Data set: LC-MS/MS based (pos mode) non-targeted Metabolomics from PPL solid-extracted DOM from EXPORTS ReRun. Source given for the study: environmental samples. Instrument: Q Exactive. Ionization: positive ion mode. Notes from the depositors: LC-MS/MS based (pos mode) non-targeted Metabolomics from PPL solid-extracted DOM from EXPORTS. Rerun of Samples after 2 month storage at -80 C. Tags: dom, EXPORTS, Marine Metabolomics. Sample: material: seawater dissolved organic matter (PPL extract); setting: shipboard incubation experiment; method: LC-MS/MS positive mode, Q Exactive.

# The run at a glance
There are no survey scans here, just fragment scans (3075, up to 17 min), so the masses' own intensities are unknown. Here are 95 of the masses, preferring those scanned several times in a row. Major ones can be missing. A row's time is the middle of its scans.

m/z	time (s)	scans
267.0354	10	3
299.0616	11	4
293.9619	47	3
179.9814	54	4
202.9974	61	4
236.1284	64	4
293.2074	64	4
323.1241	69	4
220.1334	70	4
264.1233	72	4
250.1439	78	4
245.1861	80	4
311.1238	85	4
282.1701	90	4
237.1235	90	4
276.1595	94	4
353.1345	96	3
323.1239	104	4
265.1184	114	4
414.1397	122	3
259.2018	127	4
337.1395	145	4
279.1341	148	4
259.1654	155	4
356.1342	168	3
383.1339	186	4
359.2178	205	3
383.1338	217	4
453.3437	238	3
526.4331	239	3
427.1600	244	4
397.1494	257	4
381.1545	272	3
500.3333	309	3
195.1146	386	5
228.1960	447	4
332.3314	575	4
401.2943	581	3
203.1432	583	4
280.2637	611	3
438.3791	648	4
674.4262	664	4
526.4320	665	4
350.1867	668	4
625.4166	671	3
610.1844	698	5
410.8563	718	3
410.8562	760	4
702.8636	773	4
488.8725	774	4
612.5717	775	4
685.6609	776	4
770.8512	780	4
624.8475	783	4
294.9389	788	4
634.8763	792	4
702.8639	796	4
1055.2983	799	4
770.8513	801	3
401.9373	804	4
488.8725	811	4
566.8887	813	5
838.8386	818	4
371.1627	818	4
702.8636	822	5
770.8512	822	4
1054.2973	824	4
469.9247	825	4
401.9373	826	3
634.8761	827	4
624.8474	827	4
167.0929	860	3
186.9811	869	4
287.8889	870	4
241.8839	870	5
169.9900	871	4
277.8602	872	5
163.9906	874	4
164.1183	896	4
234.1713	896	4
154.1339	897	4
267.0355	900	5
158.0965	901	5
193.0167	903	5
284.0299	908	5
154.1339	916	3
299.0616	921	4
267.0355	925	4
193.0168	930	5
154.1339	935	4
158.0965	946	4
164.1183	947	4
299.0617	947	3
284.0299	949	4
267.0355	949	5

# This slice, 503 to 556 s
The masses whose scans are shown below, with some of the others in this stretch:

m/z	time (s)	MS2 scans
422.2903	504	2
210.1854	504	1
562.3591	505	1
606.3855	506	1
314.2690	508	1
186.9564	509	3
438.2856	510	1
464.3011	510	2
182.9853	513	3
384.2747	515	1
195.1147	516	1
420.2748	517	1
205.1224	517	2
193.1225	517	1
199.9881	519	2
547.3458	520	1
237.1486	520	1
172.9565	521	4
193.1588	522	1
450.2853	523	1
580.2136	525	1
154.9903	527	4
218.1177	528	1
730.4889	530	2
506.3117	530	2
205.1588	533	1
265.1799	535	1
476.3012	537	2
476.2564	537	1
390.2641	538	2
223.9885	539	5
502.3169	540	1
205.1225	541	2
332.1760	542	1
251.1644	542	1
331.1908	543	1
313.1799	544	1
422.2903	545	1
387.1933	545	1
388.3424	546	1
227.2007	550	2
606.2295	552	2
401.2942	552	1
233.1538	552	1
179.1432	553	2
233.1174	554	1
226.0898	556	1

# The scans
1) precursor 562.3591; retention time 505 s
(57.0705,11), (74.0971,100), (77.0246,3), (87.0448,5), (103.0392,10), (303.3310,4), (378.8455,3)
Ion formula probably C28H52NO10+. A better scan would help confirm this. (p = 0.84).
Annotated peaks:
m/z 57.0705 C4H9+
m/z 87.0448 C4H7O2+
m/z 103.0392 C4H7O3+

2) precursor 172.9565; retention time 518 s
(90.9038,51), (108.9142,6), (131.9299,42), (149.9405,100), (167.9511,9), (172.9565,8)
Likely inorganic or metal-containing ion. (p = 0.80)

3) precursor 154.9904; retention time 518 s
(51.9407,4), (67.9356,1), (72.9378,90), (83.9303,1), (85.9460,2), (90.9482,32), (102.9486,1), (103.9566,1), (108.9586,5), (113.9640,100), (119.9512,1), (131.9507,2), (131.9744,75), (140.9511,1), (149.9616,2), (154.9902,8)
Likely inorganic or metal-containing ion. (p = 0.80)

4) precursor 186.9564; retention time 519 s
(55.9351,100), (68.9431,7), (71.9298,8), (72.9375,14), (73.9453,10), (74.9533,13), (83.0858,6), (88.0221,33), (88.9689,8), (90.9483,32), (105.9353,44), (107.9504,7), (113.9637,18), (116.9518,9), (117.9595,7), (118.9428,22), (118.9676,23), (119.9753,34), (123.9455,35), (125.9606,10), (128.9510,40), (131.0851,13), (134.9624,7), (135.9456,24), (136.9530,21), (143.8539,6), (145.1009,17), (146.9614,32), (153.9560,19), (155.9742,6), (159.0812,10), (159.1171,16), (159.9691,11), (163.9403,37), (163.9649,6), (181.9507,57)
Likely inorganic or metal-containing ion. (p = 0.80)

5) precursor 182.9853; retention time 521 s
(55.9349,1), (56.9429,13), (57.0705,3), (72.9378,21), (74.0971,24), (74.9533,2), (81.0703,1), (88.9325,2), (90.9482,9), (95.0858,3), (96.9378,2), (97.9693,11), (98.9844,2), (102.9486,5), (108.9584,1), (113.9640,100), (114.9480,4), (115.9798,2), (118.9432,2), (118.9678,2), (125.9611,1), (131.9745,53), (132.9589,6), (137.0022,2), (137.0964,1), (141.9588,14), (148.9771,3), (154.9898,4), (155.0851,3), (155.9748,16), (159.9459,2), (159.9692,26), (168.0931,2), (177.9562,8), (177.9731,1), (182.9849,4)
Likely inorganic or metal-containing ion. (p = 0.80)

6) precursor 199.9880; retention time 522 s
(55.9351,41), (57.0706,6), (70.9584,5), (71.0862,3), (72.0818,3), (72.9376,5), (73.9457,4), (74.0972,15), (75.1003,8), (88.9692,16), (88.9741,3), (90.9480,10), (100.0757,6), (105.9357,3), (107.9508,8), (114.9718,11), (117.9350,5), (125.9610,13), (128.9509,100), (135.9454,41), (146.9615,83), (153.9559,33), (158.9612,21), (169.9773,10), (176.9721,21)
Likely inorganic or metal-containing ion. (p = 0.80)

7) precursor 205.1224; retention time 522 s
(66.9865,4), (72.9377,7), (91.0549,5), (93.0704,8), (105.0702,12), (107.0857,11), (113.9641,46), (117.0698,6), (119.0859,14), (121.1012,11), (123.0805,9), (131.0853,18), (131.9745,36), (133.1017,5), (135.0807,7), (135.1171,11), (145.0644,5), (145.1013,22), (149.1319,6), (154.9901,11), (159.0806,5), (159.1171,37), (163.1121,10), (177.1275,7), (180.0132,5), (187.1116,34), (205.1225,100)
Ion formula C13H17O2+; adduct and structure open. (p = 1.00).
Annotated peaks:
m/z 91.0549 C7H7+
m/z 93.0704 C7H9+
m/z 105.0702 C8H9+
m/z 107.0857 C8H11+ loss of C5H6O2
m/z 117.0698 C9H9+ loss of C4H8O2
m/z 119.0859 C9H11+ loss of C4H6O2
m/z 121.1012 C9H13+ loss of C4H4O2
m/z 123.0805 C8H11O+ loss of C5H6O
m/z 131.0853 C10H11+ loss of C3H6O2
m/z 133.1017 C10H13+ loss of C3H4O2
m/z 135.0807 C9H11O+ loss of C4H6O
m/z 135.1171 C10H15+ loss of C3H2O2
m/z 145.0644 C10H9O+ loss of C3H8O
m/z 145.1013 C11H13+ loss of C2H4O2
m/z 159.0806 C11H11O+ loss of C2H6O
m/z 159.1171 C12H15+ loss of CH2O2
m/z 163.1121 C11H15O+ loss of C2H2O
m/z 177.1275 C12H17O+ loss of CO
m/z 187.1116 C13H15O+ loss of H2O
m/z 205.1225 C13H17O2+ precursor

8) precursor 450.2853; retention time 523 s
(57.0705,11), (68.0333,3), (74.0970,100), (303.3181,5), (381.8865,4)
Ion formula probably C25H40NO6+. A better scan would help confirm this. (p = 0.70).
Annotated peaks:
m/z 57.0705 C4H9+
m/z 74.0970 C4H12N+

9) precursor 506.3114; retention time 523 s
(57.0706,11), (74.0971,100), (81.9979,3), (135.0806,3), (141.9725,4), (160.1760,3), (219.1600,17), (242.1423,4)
Ion formula probably C28H44NO7+. Another ion of the same compound would help confirm this. (p = 0.75).
Annotated peaks:
m/z 57.0706 C4H9+
m/z 74.0971 C4H12N+
m/z 219.1600 C11H23O4+

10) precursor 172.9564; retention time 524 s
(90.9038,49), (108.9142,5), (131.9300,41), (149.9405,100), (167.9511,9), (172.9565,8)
Likely inorganic or metal-containing ion. (p = 0.80)

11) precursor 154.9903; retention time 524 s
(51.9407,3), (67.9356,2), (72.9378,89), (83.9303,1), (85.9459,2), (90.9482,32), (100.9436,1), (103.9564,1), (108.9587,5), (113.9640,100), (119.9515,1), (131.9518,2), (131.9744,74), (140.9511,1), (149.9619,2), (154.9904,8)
Likely inorganic or metal-containing ion. (p = 0.80)

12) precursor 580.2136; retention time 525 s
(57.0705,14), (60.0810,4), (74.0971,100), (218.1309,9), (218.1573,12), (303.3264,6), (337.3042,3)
Fragments with one fitting formula: 74.0971 C4H12N+. No confident formula. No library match.

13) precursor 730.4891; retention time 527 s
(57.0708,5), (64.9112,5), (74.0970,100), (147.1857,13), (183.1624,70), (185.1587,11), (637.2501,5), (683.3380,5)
Fragments with one fitting formula: 74.0970 C4H12N+. Tentative formulas, best first: C42H68NO9+ 0.38. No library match.

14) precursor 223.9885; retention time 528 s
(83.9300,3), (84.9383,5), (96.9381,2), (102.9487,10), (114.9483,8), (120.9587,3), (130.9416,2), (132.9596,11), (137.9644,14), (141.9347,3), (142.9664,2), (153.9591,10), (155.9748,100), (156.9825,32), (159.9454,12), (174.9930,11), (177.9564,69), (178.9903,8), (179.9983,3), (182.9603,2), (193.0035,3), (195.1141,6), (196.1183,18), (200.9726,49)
Likely inorganic or metal-containing ion. (p = 0.80)

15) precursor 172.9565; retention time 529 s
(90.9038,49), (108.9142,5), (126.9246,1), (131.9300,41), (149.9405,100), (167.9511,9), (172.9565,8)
Likely inorganic or metal-containing ion. (p = 0.80)

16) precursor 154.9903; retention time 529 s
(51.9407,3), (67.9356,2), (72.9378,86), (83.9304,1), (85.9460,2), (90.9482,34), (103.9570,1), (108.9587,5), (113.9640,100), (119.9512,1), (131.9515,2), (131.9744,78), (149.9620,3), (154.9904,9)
Likely inorganic or metal-containing ion. (p = 0.80)

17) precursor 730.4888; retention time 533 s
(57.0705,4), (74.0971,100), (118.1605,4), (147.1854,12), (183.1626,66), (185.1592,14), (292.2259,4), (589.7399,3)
Fragments with one fitting formula: 74.0971 C4H12N+. Tentative formulas, best first: C42H68NO9+ 0.56. If right, neutral C42H67NO9, [M+H]+. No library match.

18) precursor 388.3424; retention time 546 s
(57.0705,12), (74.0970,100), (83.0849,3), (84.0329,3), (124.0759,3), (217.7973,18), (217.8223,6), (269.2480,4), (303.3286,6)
Ion formula C22H46NO4+; adduct and structure open. (p = 0.99).
Annotated peaks:
m/z 57.0705 C4H9+

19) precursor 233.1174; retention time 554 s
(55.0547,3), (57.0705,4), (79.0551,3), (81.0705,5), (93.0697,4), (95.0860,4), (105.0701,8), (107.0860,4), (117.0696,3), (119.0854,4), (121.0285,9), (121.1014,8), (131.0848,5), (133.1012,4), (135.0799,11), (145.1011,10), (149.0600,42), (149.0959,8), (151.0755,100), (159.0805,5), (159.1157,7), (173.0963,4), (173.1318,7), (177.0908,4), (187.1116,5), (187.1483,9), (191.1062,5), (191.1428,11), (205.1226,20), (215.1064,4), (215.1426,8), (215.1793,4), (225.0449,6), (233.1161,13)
Ion formula probably C14H17O3+. The call may need more than this one scan. (p = 0.84).
Annotated peaks:
m/z 81.0705 C6H9+
m/z 95.0860 C7H11+
m/z 105.0701 C8H9+
m/z 107.0860 C8H11+
m/z 121.0285 C7H5O2+
m/z 121.1014 C9H13+
m/z 135.0799 C9H11O+ loss of C5H6O2
m/z 145.1011 C11H13+ loss of C3H4O3
m/z 149.0600 C9H9O2+ loss of C5H8O
m/z 149.0959 C10H13O+ loss of C4H4O2
m/z 151.0755 C9H11O2+ loss of C5H6O
m/z 159.0805 C11H11O+ loss of C3H6O2
m/z 173.0963 C12H13O+ loss of C2H4O2
m/z 177.0908 C11H13O2+ loss of C3H4O
m/z 187.1116 C13H15O+ loss of CH2O2
m/z 205.1226 C13H17O2+ loss of CO
m/z 215.1064 C14H15O2+ loss of H2O
m/z 233.1161 C14H17O3+ precursor

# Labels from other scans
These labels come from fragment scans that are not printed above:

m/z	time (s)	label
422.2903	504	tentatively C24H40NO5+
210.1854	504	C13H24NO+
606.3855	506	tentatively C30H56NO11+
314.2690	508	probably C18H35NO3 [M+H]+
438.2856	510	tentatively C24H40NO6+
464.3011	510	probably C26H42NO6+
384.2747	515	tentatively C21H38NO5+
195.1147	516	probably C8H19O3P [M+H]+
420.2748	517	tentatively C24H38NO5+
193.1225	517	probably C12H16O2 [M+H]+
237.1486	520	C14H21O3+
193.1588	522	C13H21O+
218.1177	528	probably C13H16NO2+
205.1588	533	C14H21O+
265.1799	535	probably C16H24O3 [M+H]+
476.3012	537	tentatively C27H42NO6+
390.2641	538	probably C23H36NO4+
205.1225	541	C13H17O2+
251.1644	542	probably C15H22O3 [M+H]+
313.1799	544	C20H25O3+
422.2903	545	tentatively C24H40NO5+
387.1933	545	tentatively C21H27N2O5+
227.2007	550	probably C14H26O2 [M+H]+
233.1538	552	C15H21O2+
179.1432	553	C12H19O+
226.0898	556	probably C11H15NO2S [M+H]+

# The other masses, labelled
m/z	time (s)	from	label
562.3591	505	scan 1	tentatively C28H52NO10+
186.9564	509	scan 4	probably an inorganic or metal-containing ion
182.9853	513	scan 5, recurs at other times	probably an inorganic or metal-containing ion (perhaps background, or a peak's tail)
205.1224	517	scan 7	C13H17O2+
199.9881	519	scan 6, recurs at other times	probably an inorganic or metal-containing ion (perhaps background, or a peak's tail)
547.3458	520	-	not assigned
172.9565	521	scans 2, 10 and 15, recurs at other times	probably an inorganic or metal-containing ion (perhaps background, or a peak's tail)
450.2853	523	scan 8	tentatively C25H40NO6+
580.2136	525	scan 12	not assigned
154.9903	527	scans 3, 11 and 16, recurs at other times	probably an inorganic or metal-containing ion (perhaps background, or a peak's tail)
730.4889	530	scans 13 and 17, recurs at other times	not assigned (perhaps background, or a peak's tail)
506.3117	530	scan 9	tentatively C28H44NO7+
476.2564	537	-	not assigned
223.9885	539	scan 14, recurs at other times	probably an inorganic or metal-containing ion (perhaps background, or a peak's tail)
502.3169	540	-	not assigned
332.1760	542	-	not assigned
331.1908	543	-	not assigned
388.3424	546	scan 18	C22H46NO4+
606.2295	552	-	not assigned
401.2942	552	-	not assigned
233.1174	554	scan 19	tentatively C14H17O3+